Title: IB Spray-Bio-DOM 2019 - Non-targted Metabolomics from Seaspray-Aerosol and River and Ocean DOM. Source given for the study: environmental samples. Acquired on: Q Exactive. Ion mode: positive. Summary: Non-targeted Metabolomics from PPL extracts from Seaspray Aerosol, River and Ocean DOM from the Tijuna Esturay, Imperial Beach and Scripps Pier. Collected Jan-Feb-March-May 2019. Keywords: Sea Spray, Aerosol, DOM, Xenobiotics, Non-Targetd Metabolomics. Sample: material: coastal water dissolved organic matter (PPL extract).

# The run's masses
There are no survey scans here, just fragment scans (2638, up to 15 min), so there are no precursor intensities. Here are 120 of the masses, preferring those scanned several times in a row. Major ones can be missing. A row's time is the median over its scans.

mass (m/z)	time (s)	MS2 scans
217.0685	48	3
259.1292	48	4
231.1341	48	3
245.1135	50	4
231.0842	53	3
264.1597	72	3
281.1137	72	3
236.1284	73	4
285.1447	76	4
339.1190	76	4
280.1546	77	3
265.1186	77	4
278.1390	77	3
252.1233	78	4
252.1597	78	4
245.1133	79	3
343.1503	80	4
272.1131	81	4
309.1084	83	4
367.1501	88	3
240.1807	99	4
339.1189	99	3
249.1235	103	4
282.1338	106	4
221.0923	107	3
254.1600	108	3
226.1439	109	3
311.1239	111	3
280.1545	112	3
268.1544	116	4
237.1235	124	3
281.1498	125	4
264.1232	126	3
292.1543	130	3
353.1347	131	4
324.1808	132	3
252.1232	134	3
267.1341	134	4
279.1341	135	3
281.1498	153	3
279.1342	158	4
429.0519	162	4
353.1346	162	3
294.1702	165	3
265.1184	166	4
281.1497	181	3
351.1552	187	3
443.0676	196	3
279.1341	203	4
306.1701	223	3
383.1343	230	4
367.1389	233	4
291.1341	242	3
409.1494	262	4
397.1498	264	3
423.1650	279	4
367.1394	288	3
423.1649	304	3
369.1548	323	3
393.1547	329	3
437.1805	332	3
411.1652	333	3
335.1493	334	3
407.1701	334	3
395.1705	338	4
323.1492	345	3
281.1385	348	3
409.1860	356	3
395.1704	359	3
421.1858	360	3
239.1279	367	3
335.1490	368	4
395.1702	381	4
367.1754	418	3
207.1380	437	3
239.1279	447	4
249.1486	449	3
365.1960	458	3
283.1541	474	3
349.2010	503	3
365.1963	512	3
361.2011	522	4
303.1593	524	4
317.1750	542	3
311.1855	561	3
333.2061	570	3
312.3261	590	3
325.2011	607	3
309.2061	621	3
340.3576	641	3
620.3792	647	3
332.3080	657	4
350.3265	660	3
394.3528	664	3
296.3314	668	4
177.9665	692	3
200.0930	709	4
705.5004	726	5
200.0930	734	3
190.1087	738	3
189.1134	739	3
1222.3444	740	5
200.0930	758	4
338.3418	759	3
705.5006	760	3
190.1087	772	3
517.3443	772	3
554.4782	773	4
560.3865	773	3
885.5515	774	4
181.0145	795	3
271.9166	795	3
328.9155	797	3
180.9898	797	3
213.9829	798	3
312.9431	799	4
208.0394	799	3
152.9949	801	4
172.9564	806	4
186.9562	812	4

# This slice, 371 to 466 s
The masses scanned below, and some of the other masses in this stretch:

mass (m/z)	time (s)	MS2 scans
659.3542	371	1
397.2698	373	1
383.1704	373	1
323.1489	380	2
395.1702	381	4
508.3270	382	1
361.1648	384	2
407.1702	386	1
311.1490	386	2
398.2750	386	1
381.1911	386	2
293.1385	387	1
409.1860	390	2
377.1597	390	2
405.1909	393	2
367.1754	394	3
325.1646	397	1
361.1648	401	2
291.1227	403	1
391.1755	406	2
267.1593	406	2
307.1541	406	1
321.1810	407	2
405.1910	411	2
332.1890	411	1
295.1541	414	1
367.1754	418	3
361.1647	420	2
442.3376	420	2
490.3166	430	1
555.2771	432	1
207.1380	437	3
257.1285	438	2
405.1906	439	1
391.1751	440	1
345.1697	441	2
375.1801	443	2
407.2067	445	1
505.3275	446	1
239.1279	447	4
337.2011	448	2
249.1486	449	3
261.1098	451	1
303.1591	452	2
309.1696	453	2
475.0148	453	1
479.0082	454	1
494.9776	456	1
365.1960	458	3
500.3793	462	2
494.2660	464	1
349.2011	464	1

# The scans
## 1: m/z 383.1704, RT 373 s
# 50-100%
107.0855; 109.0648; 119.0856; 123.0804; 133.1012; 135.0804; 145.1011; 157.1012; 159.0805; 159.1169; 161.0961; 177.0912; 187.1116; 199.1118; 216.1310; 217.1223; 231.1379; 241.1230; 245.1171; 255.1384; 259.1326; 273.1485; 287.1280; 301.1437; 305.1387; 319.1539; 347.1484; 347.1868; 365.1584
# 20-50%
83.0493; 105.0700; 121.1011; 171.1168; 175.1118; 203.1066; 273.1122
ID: Likely formula C19H26O8 ([M+H]+, ion C19H27O8+).
Annotated peaks: m/z 83.0493 C5H7O+ | m/z 105.0700 C8H9+ | m/z 107.0855 C8H11+ | m/z 109.0648 C7H9O+ | m/z 119.0856 C9H11+ | m/z 121.1011 C9H13+ | m/z 123.0804 C8H11O+ | m/z 133.1012 C10H13+ | m/z 135.0804 C9H11O+ | m/z 145.1011 C11H13+ | m/z 157.1012 C12H13+ | m/z 159.0805 C11H11O+ | m/z 159.1169 C12H15+ | m/z 161.0961 C11H13O+ | m/z 171.1168 C13H15+ | m/z 175.1118 C12H15O+ | m/z 177.0912 C11H13O2+ | m/z 187.1116 C13H15O+ | m/z 199.1118 C14H15O+ | m/z 203.1066 C13H15O2+ | m/z 217.1223 C14H17O2+ | m/z 231.1379 C15H19O2+ | m/z 241.1230 C16H17O2+ | m/z 245.1171 C15H17O3+ | m/z 255.1384 C17H19O2+ | m/z 259.1326 C16H19O3+ | m/z 273.1122 C16H17O4+ | m/z 273.1485 C17H21O3+ | m/z 287.1280 C17H19O4+ | m/z 301.1437 C18H21O4+ | m/z 305.1387 C17H21O5+ (loss of C2H6O3) | m/z 319.1539 C18H23O5+ (loss of CH2O2 + H2O) | m/z 347.1484 C19H23O6+ (loss of 2 H2O)

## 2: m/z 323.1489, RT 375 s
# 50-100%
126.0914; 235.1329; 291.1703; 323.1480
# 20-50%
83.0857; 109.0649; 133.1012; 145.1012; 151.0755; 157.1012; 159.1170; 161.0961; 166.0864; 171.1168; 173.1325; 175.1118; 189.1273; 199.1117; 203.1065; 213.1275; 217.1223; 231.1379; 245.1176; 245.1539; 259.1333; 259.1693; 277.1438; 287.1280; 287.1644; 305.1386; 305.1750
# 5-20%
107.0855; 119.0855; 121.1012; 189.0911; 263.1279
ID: Likely formula C17H22O6 ([M+H]+, ion C17H23O6+).
Annotated peaks: m/z 83.0857 C6H11+ | m/z 107.0855 C8H11+ | m/z 109.0649 C7H9O+ | m/z 119.0855 C9H11+ | m/z 121.1012 C9H13+ | m/z 133.1012 C10H13+ | m/z 145.1012 C11H13+ | m/z 151.0755 C9H11O2+ | m/z 157.1012 C12H13+ | m/z 159.1170 C12H15+ | m/z 161.0961 C11H13O+ | m/z 171.1168 C13H15+ | m/z 173.1325 C13H17+ | m/z 175.1118 C12H15O+ | m/z 189.0911 C12H13O2+ | m/z 189.1273 C13H17O+ | m/z 199.1117 C14H15O+ | m/z 203.1065 C13H15O2+ | m/z 213.1275 C15H17O+ | m/z 217.1223 C14H17O2+ | m/z 231.1379 C15H19O2+ (loss of C2H4O4) | m/z 235.1329 C14H19O3+ (loss of C3H4O3) | m/z 245.1176 C15H17O3+ (loss of C2H6O3) | m/z 245.1539 C16H21O2+ (loss of CH2O4) | m/z 259.1333 C16H19O3+ (loss of CH2O2 + H2O) | m/z 263.1279 C15H19O4+ (loss of C2H4O2) | m/z 277.1438 C16H21O4+ (loss of CH2O2) | m/z 287.1280 C17H19O4+ (loss of 2 H2O) | m/z 305.1386 C17H21O5+ (loss of H2O) | m/z 323.1480 precursor

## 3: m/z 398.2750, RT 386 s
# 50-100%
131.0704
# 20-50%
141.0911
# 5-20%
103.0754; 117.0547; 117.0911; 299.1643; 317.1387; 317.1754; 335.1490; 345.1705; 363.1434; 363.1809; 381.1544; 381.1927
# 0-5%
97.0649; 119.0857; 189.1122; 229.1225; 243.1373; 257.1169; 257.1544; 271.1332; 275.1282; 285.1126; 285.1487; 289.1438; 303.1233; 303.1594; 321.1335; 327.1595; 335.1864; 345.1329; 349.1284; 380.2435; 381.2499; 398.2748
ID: Likely formula C18H36O8 ([M+NH4]+, ion C18H40NO8+). A better scan would help confirm this.
Annotated peaks: m/z 103.0754 C5H11O2+ | m/z 117.0547 C5H9O3+ | m/z 117.0911 C6H13O2+ | m/z 131.0704 C6H11O3+ | m/z 141.0911 C8H13O2+ | m/z 189.1122 C9H17O4+ | m/z 398.2748 precursor

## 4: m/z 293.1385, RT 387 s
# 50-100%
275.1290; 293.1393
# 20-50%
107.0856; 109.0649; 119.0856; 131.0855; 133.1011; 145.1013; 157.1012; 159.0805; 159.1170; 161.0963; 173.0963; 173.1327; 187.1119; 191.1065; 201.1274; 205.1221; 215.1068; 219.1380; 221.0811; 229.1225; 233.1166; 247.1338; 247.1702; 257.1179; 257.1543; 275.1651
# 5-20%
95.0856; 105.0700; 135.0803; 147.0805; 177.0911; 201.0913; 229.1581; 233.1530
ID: Composition C16H21O5+; not identified further.
Annotated peaks: m/z 95.0856 C7H11+ | m/z 105.0700 C8H9+ | m/z 107.0856 C8H11+ | m/z 109.0649 C7H9O+ | m/z 119.0856 C9H11+ | m/z 131.0855 C10H11+ | m/z 133.1011 C10H13+ | m/z 135.0803 C9H11O+ | m/z 145.1013 C11H13+ | m/z 147.0805 C10H11O+ | m/z 157.1012 C12H13+ | m/z 159.0805 C11H11O+ | m/z 159.1170 C12H15+ | m/z 161.0963 C11H13O+ | m/z 173.0963 C12H13O+ | m/z 173.1327 C13H17+ | m/z 177.0911 C11H13O2+ | m/z 187.1119 C13H15O+ | m/z 191.1065 C12H15O2+ | m/z 201.0913 C13H13O2+ (loss of C3H8O3) | m/z 201.1274 C14H17O+ (loss of C2H4O4) | m/z 205.1221 C13H17O2+ (loss of C3H4O3) | m/z 215.1068 C14H15O2+ (loss of C2H6O3) | m/z 219.1380 C14H19O2+ (loss of C2H2O3) | m/z 221.0811 C12H13O4+ (loss of C4H8O) | m/z 229.1225 C15H17O2+ (loss of CH2O2 + H2O) | m/z 233.1166 C14H17O3+ (loss of C2H4O2) | m/z 247.1338 C15H19O3+ (loss of CH2O2) | m/z 257.1179 C16H17O3+ (loss of 2 H2O) | m/z 293.1393 precursor

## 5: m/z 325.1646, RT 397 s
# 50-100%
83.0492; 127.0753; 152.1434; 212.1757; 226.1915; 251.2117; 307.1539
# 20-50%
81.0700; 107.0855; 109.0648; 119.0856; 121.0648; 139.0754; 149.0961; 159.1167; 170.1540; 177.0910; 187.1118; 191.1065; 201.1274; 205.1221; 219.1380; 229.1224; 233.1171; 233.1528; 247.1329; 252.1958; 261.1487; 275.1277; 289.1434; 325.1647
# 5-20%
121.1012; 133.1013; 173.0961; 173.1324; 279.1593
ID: Likely formula C17H24O6 ([M+H]+, ion C17H25O6+).
Annotated peaks: m/z 81.0700 C6H9+ | m/z 83.0492 C5H7O+ | m/z 107.0855 C8H11+ | m/z 109.0648 C7H9O+ | m/z 119.0856 C9H11+ | m/z 121.0648 C8H9O+ | m/z 121.1012 C9H13+ | m/z 127.0753 C7H11O2+ | m/z 133.1013 C10H13+ | m/z 139.0754 C8H11O2+ | m/z 149.0961 C10H13O+ | m/z 159.1167 C12H15+ | m/z 173.0961 C12H13O+ | m/z 173.1324 C13H17+ | m/z 177.0910 C11H13O2+ | m/z 187.1118 C13H15O+ | m/z 191.1065 C12H15O2+ | m/z 201.1274 C14H17O+ | m/z 205.1221 C13H17O2+ | m/z 219.1380 C14H19O2+ | m/z 229.1224 C15H17O2+ | m/z 233.1171 C14H17O3+ (loss of C3H8O3) | m/z 233.1528 C15H21O2+ (loss of C2H4O4) | m/z 247.1329 C15H19O3+ (loss of C2H6O3) | m/z 261.1487 C16H21O3+ (loss of CH2O2 + H2O) | m/z 275.1277 C16H19O4+ | m/z 279.1593 C16H23O4+ (loss of CH2O2) | m/z 289.1434 C17H21O4+ (loss of 2 H2O) | m/z 307.1539 C17H23O5+ (loss of H2O) | m/z 325.1647 precursor

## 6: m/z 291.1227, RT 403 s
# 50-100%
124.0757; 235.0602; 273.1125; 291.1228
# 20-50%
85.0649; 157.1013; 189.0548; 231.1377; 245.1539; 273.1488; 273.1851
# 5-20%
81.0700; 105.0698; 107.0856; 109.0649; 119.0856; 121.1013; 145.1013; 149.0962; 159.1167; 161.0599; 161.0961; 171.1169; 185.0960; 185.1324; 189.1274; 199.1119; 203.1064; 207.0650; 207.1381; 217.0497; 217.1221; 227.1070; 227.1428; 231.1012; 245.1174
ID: Ion formula probably C16H19O5+. Possibly formed in the source.
Annotated peaks: m/z 81.0700 C6H9+ | m/z 85.0649 C5H9O+ | m/z 105.0698 C8H9+ | m/z 107.0856 C8H11+ | m/z 109.0649 C7H9O+ | m/z 119.0856 C9H11+ | m/z 121.1013 C9H13+ | m/z 145.1013 C11H13+ | m/z 149.0962 C10H13O+ | m/z 157.1013 C12H13+ | m/z 159.1167 C12H15+ | m/z 161.0599 C10H9O2+ | m/z 161.0961 C11H13O+ | m/z 171.1169 C13H15+ | m/z 185.0960 C13H13O+ | m/z 185.1324 C14H17+ | m/z 189.0548 C11H9O3+ | m/z 189.1274 C13H17O+ | m/z 199.1119 C14H15O+ (loss of C2H4O4) | m/z 203.1064 C13H15O2+ (loss of C3H4O3) | m/z 207.0650 C11H11O4+ (loss of C5H8O) | m/z 207.1381 C13H19O2+ (loss of C3O3) | m/z 217.0497 C12H9O4+ (loss of C4H10O) | m/z 217.1221 C14H17O2+ (loss of C2H2O3) | m/z 227.1070 C15H15O2+ (loss of CH2O2 + H2O) | m/z 231.1012 C14H15O3+ (loss of C2H4O2) | m/z 235.0602 C12H11O5+ (loss of C4H8) | m/z 245.1174 C15H17O3+ (loss of CH2O2) | m/z 273.1125 C16H17O4+ (loss of H2O) | m/z 291.1228 precursor

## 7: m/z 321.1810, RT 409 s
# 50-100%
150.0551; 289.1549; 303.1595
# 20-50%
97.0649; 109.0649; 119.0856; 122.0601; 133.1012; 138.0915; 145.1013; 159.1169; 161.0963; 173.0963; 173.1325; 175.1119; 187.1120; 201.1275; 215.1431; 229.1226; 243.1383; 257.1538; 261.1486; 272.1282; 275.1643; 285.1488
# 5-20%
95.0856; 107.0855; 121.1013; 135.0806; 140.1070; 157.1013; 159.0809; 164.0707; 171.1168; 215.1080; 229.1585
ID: Ion formula probably C17H25N2O4+.
Annotated peaks: m/z 95.0856 C7H11+ | m/z 97.0649 C6H9O+ | m/z 107.0855 C8H11+ | m/z 109.0649 C7H9O+ | m/z 119.0856 C9H11+ | m/z 121.1013 C9H13+ | m/z 122.0601 C7H8NO+ | m/z 133.1012 C10H13+ | m/z 135.0806 C9H11O+ | m/z 138.0915 C8H12NO+ | m/z 140.1070 C8H14NO+ | m/z 145.1013 C11H13+ | m/z 150.0551 C8H8NO2+ | m/z 157.1013 C12H13+ | m/z 159.0809 C11H11O+ | m/z 159.1169 C12H15+ | m/z 161.0963 C11H13O+ | m/z 164.0707 C9H10NO2+ | m/z 171.1168 C13H15+ | m/z 173.0963 C12H13O+ | m/z 173.1325 C13H17+ | m/z 175.1119 C12H15O+ | m/z 187.1120 C13H15O+ | m/z 201.1275 C14H17O+ | m/z 215.1431 C15H19O+ | m/z 229.1226 C15H17O2+ (loss of C2H8N2O2) | m/z 229.1585 C16H21O+ (loss of CH4N2O3) | m/z 243.1383 C16H19O2+ (loss of CH6N2O2) | m/z 261.1486 C16H21O3+ (loss of CH4N2O) | m/z 272.1282 C16H18NO3+ | m/z 289.1549 C16H21N2O3+ (loss of CH4O)

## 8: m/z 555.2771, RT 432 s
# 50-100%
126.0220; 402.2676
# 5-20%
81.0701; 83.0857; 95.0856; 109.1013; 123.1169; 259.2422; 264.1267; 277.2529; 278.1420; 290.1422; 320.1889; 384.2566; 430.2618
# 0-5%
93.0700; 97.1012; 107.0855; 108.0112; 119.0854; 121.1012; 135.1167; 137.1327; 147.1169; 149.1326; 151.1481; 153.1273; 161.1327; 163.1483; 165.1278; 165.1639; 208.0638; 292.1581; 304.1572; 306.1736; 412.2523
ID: Likely formula C24H46N2O8S2 ([M+H]+, ion C24H47N2O8S2+).
Annotated peaks: m/z 81.0701 C6H9+ | m/z 83.0857 C6H11+ | m/z 95.0856 C7H11+ | m/z 97.1012 C7H13+ | m/z 107.0855 C8H11+ | m/z 109.1013 C8H13+ | m/z 123.1169 C9H15+ | m/z 126.0220 C2H8NO3S+ | m/z 137.1327 C10H17+ | m/z 259.2422 C19H31+ | m/z 264.1267 C11H22NO4S+ | m/z 277.2529 C19H33O+ | m/z 278.1420 C12H24NO4S+ | m/z 290.1422 C13H24NO4S+ | m/z 320.1889 C15H30NO4S+ | m/z 384.2566 C21H38NO3S+ | m/z 402.2676 C21H40NO4S+ | m/z 412.2523 C22H38NO4S+ | m/z 430.2618 C22H40NO5S+

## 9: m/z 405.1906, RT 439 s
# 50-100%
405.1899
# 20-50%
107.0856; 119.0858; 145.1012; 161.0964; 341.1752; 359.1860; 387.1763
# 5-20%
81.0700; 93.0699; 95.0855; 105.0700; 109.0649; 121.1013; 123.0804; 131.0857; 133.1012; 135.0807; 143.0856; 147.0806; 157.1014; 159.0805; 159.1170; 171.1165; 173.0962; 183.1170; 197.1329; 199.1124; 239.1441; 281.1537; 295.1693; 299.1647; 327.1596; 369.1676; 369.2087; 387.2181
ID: Likely formula C22H28O7 ([M+H]+, ion C22H29O7+).
Annotated peaks: m/z 81.0700 C6H9+ | m/z 93.0699 C7H9+ | m/z 95.0855 C7H11+ | m/z 105.0700 C8H9+ | m/z 107.0856 C8H11+ | m/z 109.0649 C7H9O+ | m/z 119.0858 C9H11+ | m/z 121.1013 C9H13+ | m/z 123.0804 C8H11O+ | m/z 131.0857 C10H11+ | m/z 133.1012 C10H13+ | m/z 135.0807 C9H11O+ | m/z 143.0856 C11H11+ | m/z 145.1012 C11H13+ | m/z 147.0806 C10H11O+ | m/z 157.1014 C12H13+ | m/z 159.0805 C11H11O+ | m/z 159.1170 C12H15+ | m/z 161.0964 C11H13O+ | m/z 171.1165 C13H15+ | m/z 173.0962 C12H13O+ | m/z 183.1170 C14H15+ | m/z 197.1329 C15H17+ | m/z 199.1124 C14H15O+ | m/z 239.1441 C17H19O+ | m/z 281.1537 C19H21O2+ | m/z 295.1693 C20H23O2+ | m/z 299.1647 C19H23O3+ | m/z 327.1596 C20H23O4+ (loss of C2H6O3) | m/z 341.1752 C21H25O4+ (loss of CH2O2 + H2O) | m/z 359.1860 C21H27O5+ (loss of CH2O2) | m/z 405.1899 precursor

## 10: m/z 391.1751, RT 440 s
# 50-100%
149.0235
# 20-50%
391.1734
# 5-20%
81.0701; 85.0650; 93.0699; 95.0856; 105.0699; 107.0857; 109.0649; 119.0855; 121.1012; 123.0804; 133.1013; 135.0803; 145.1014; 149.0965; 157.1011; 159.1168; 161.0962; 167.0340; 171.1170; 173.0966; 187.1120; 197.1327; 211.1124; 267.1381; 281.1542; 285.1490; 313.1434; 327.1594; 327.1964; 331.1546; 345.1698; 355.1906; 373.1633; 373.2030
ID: [M+H]+ of C21H26O7; best candidate, uncertain: Salvinorin B, COC(=O)C1CC(O)C(=O)C2C1(C)CCC1C(=O)OC(c3ccoc3)CC12C.
Annotated peaks: m/z 81.0701 C6H9+ | m/z 85.0650 C5H9O+ | m/z 93.0699 C7H9+ | m/z 95.0856 C7H11+ | m/z 105.0699 C8H9+ | m/z 107.0857 C8H11+ | m/z 109.0649 C7H9O+ | m/z 119.0855 C9H11+ | m/z 121.1012 C9H13+ | m/z 123.0804 C8H11O+ | m/z 133.1013 C10H13+ | m/z 135.0803 C9H11O+ | m/z 145.1014 C11H13+ | m/z 149.0235 C8H5O3+ | m/z 149.0965 C10H13O+ | m/z 157.1011 C12H13+ | m/z 159.1168 C12H15+ | m/z 161.0962 C11H13O+ | m/z 167.0340 C8H7O4+ | m/z 171.1170 C13H15+ | m/z 173.0966 C12H13O+ | m/z 187.1120 C13H15O+ | m/z 197.1327 C15H17+ | m/z 211.1124 C15H15O+ | m/z 267.1381 C18H19O2+ | m/z 281.1542 C19H21O2+ | m/z 285.1490 C18H21O3+ | m/z 313.1434 C19H21O4+ (loss of C2H6O3) | m/z 327.1594 C20H23O4+ (loss of CH2O2 + H2O) | m/z 331.1546 C19H23O5+ (loss of C2H4O2) | m/z 345.1698 C20H25O5+ (loss of CH2O2) | m/z 391.1734 precursor
Chance of each structure for C21H26O7 [M+H]+: Salvinorin B, COC(=O)C1CC(O)C(=O)C2C1(C)CCC1C(=O)OC(c3ccoc3)CC12C, p=66% | CC(=O)OC1C2OC(=O)C3c4ccoc4CC(C32)C2C(O)CCC(C)(C)C12O, p=4% | something else, p=30%

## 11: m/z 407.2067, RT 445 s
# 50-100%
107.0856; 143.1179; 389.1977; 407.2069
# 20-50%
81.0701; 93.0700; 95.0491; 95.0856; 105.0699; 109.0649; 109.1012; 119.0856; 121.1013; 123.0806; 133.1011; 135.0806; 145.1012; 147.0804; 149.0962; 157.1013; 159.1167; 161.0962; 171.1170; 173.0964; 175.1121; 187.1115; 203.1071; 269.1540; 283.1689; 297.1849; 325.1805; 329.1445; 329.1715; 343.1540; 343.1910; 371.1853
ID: Likely formula C22H30O7 ([M+H]+, ion C22H31O7+).
Annotated peaks: m/z 81.0701 C6H9+ | m/z 93.0700 C7H9+ | m/z 95.0491 C6H7O+ | m/z 95.0856 C7H11+ | m/z 105.0699 C8H9+ | m/z 107.0856 C8H11+ | m/z 109.0649 C7H9O+ | m/z 109.1012 C8H13+ | m/z 119.0856 C9H11+ | m/z 121.1013 C9H13+ | m/z 123.0806 C8H11O+ | m/z 133.1011 C10H13+ | m/z 135.0806 C9H11O+ | m/z 145.1012 C11H13+ | m/z 147.0804 C10H11O+ | m/z 149.0962 C10H13O+ | m/z 157.1013 C12H13+ | m/z 159.1167 C12H15+ | m/z 161.0962 C11H13O+ | m/z 171.1170 C13H15+ | m/z 173.0964 C12H13O+ | m/z 175.1121 C12H15O+ | m/z 187.1115 C13H15O+ | m/z 203.1071 C13H15O2+ | m/z 269.1540 C18H21O2+ | m/z 283.1689 C19H23O2+ | m/z 297.1849 C20H25O2+ | m/z 325.1805 C21H25O3+ | m/z 343.1540 C20H23O5+ | m/z 343.1910 C21H27O4+ (loss of CH2O2 + H2O) | m/z 371.1853 C22H27O5+ (loss of 2 H2O) | m/z 407.2069 precursor
Chance of each structure for C22H30O7 [M+H]+: Picrasin E, COC1=CC(C)C2CC3OC(=O)CC4(O)C(C)C5OCOC5C(C2(C)C1=O)C34C, p=6% | COC1=C(C)C2(O)CC(=O)OC3CC4C(C)CC(O)C(=O)C4(C)C(C)(C1=O)C32C, p=6% | something else, p=88%

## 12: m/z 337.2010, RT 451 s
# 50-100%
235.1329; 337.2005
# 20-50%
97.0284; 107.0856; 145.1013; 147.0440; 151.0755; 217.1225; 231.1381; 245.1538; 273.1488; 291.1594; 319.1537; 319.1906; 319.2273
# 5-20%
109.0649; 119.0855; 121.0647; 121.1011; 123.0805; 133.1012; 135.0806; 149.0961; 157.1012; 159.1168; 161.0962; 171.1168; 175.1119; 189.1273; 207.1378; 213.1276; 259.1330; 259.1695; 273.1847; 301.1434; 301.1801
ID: Composition C19H29O5+; not identified further. A better scan would help confirm this.
Annotated peaks: m/z 97.0284 C5H5O2+ | m/z 107.0856 C8H11+ | m/z 109.0649 C7H9O+ | m/z 119.0855 C9H11+ | m/z 121.0647 C8H9O+ | m/z 121.1011 C9H13+ | m/z 123.0805 C8H11O+ | m/z 133.1012 C10H13+ | m/z 135.0806 C9H11O+ | m/z 145.1013 C11H13+ | m/z 147.0440 C9H7O2+ | m/z 149.0961 C10H13O+ | m/z 151.0755 C9H11O2+ | m/z 157.1012 C12H13+ | m/z 159.1168 C12H15+ | m/z 161.0962 C11H13O+ | m/z 171.1168 C13H15+ | m/z 175.1119 C12H15O+ | m/z 189.1273 C13H17O+ | m/z 207.1378 C13H19O2+ | m/z 217.1225 C14H17O2+ | m/z 231.1381 C15H19O2+ | m/z 235.1329 C14H19O3+ | m/z 245.1538 C16H21O2+ (loss of C3H8O3) | m/z 259.1330 C16H19O3+ | m/z 259.1695 C17H23O2+ (loss of C2H6O3) | m/z 273.1488 C17H21O3+ | m/z 273.1847 C18H25O2+ (loss of CH2O2 + H2O) | m/z 291.1594 C17H23O4+ (loss of C2H6O) | m/z 301.1801 C19H25O3+ (loss of 2 H2O) | m/z 319.1906 C19H27O4+ (loss of H2O) | m/z 337.2005 precursor

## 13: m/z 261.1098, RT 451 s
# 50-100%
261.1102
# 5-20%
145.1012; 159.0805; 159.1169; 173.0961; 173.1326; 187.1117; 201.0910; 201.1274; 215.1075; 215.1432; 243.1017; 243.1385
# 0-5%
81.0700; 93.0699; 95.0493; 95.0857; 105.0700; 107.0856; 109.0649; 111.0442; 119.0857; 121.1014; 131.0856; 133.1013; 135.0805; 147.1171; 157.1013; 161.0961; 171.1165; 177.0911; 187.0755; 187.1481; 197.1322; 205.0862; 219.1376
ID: Likely formula C13H18O4 ([M+Na]+, ion C13H18NaO4+).
Annotated peaks: m/z 81.0700 C6H9+ | m/z 93.0699 C7H9+ | m/z 95.0493 C6H7O+ | m/z 95.0857 C7H11+ | m/z 105.0700 C8H9+ | m/z 107.0856 C8H11+ | m/z 109.0649 C7H9O+ | m/z 111.0442 C6H7O2+ | m/z 119.0857 C9H11+ | m/z 121.1014 C9H13+ | m/z 131.0856 C10H11+ | m/z 133.1013 C10H13+ | m/z 135.0805 C9H11O+ | m/z 145.1012 C11H13+ | m/z 147.1171 C11H15+ | m/z 157.1013 C12H13+ | m/z 159.0805 C11H11O+ | m/z 159.1169 C12H15+ | m/z 161.0961 C11H13O+ | m/z 173.0961 C12H13O+ | m/z 177.0911 C11H13O2+ (loss of C2H5NaO2) | m/z 187.0755 C12H11O2+ | m/z 187.1117 C13H15O+ | m/z 201.0910 C13H13O2+ | m/z 205.0862 C12H13O3+ | m/z 261.1102 precursor

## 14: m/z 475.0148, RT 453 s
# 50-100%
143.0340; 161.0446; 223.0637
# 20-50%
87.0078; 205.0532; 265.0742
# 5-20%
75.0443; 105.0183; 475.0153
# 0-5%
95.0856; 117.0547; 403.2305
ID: Reads as metal adduct ion.

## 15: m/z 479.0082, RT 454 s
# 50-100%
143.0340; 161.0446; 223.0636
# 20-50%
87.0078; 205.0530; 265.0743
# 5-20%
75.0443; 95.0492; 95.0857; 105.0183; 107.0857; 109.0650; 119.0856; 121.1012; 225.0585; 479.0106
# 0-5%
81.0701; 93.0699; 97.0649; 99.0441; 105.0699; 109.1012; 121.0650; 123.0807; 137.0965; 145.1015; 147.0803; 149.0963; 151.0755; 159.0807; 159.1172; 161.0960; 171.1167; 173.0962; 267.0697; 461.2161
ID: Fragments with one fitting formula: 161.0446 C6H9O5+, 143.0340 C6H7O4+, 121.1012 C9H13+, 119.0856 C9H11+, 109.0650 C7H9O+, 107.0857 C8H11+, 105.0183 C3H5O4+, 95.0857 C7H11+, 95.0492 C6H7O+, 87.0078 C3H3O3+, 75.0443 C3H7O2+. No confident formula. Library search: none.

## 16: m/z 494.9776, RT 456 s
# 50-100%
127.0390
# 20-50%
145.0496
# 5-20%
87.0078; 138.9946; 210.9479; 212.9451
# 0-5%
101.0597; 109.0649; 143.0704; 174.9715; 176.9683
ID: Fragments with one fitting formula: 145.0496 C6H9O4+, 127.0390 C6H7O3+, 87.0078 C3H3O3+. No confident formula. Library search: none.

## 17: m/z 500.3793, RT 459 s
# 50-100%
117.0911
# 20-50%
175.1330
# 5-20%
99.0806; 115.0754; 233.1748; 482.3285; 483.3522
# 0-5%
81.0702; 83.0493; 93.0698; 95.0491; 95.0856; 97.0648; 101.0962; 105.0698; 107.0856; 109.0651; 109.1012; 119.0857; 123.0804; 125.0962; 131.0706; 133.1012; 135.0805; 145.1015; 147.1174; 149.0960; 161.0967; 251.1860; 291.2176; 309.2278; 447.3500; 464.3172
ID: [M+NH4]+ of C24H50O9, probably PPG (8), CC(O)COC(C)COC(C)COC(C)COC(C)COC(C)COC(C)COC(C)CO. Class: Organooxygen compounds.
Annotated peaks: m/z 99.0806 C6H11O+ | m/z 115.0754 C6H11O2+ | m/z 117.0911 C6H13O2+ | m/z 131.0706 C6H11O3+ | m/z 175.1330 C9H19O3+ | m/z 233.1748 C12H25O4+ | m/z 483.3522 C24H51O9+ (loss of NH3)
Chance of each structure for C24H50O9 [M+NH4]+: PPG (8), CC(O)COC(C)COC(C)COC(C)COC(C)COC(C)COC(C)COC(C)CO, p=74% | OCCCOCCCOCCCOCCCOCCCOCCCOCCCOCCCO, p=5% | CC(O)COC(C)COC(C)COC(C)COCC(C)OCC(C)OCC(C)OCC(C)O, p=4% | something else, p=17%

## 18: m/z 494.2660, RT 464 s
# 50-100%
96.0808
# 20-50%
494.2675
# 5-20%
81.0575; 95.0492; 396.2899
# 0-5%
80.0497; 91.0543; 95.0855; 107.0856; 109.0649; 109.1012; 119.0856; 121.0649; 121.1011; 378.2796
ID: Losses from the precursor: H3PO4 to 396.2899. Candidate ion formulas, none certain: C26H41NO6P+ 0.70. Top candidate: [M+H]+ of C26H40NO6P. Under C26H41NO6P+: assigned product ions: 396.2899 C26H38NO2+, 96.0808 C6H10N+, 95.0492 C6H7O+. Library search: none.

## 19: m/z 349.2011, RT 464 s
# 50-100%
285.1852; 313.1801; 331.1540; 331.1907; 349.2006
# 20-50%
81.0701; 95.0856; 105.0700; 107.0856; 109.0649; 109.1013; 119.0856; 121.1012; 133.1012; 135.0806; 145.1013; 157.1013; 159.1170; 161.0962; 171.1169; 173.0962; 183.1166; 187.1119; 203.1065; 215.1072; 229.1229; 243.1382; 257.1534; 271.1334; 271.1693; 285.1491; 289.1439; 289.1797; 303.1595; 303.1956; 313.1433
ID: Likely formula C20H28O5 ([M+H]+, ion C20H29O5+).
Annotated peaks: m/z 81.0701 C6H9+ | m/z 95.0856 C7H11+ | m/z 105.0700 C8H9+ | m/z 107.0856 C8H11+ | m/z 109.0649 C7H9O+ | m/z 109.1013 C8H13+ | m/z 119.0856 C9H11+ | m/z 121.1012 C9H13+ | m/z 133.1012 C10H13+ | m/z 135.0806 C9H11O+ | m/z 145.1013 C11H13+ | m/z 157.1013 C12H13+ | m/z 159.1170 C12H15+ | m/z 161.0962 C11H13O+ | m/z 171.1169 C13H15+ | m/z 173.0962 C12H13O+ | m/z 183.1166 C14H15+ | m/z 187.1119 C13H15O+ | m/z 203.1065 C13H15O2+ | m/z 215.1072 C14H15O2+ | m/z 229.1229 C15H17O2+ | m/z 243.1382 C16H19O2+ | m/z 257.1534 C17H21O2+ (loss of C3H8O3) | m/z 271.1334 C17H19O3+ | m/z 271.1693 C18H23O2+ (loss of C2H6O3) | m/z 285.1491 C18H21O3+ | m/z 285.1852 C19H25O2+ (loss of CH2O2 + H2O) | m/z 289.1439 C17H21O4+ (loss of C3H8O) | m/z 289.1797 C18H25O3+ (loss of C2H4O2) | m/z 303.1595 C18H23O4+ (loss of C2H6O) | m/z 303.1956 C19H27O3+ (loss of CH2O2) | m/z 313.1801 C20H25O3+ (loss of 2 H2O) | m/z 331.1907 C20H27O4+ (loss of H2O) | m/z 349.2006 precursor

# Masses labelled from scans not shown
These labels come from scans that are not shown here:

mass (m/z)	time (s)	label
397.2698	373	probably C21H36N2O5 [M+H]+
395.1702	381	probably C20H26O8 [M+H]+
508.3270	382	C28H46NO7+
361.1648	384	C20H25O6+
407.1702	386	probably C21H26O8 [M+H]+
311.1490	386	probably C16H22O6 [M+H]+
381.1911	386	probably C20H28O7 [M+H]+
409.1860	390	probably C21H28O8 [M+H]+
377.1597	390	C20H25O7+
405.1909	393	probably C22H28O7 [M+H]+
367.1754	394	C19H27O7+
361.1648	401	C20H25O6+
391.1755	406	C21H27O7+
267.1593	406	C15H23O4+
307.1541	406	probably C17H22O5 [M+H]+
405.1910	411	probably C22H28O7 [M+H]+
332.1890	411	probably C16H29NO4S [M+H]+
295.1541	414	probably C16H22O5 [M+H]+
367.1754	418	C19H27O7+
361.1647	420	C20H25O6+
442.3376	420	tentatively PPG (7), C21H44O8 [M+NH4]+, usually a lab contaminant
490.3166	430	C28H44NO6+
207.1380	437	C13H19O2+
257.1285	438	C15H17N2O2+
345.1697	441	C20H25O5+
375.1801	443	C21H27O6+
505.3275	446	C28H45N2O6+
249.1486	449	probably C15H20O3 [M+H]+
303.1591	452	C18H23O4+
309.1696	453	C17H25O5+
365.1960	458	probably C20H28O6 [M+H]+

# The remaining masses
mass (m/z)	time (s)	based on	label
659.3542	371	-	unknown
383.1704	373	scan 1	probably C19H26O8 [M+H]+
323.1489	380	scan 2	probably C17H22O6 [M+H]+
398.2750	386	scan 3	probably C18H36O8 [M+NH4]+
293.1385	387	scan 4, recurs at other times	C16H21O5+ (perhaps background, or a peak's tail)
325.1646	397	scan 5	probably C17H24O6 [M+H]+
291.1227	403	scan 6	tentatively C16H19O5+
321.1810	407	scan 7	tentatively C17H25N2O4+
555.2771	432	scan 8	probably C24H46N2O8S2 [M+H]+
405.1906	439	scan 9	probably C22H28O7 [M+H]+
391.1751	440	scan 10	tentatively Salvinorin B, C21H26O7 [M+H]+
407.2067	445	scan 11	probably C22H30O7 [M+H]+
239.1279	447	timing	probably [M+H]+ of the molecule that gives 261.1098 (C13H18O4)
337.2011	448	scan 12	probably C19H29O5+
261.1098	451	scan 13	probably C13H18O4 [M+Na]+
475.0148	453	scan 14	probably a metal adduct ion
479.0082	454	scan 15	unknown
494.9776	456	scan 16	unknown
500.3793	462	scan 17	likely PPG (8), C24H50O9 [M+NH4]+, usually a lab contaminant
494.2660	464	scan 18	unknown
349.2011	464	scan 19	probably C20H28O5 [M+H]+

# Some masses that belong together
- At 451 s, 2 masses probably come from one molecule, C13H18O4: 261.1098 [M+Na]+ and 239.1279 [M+H]+.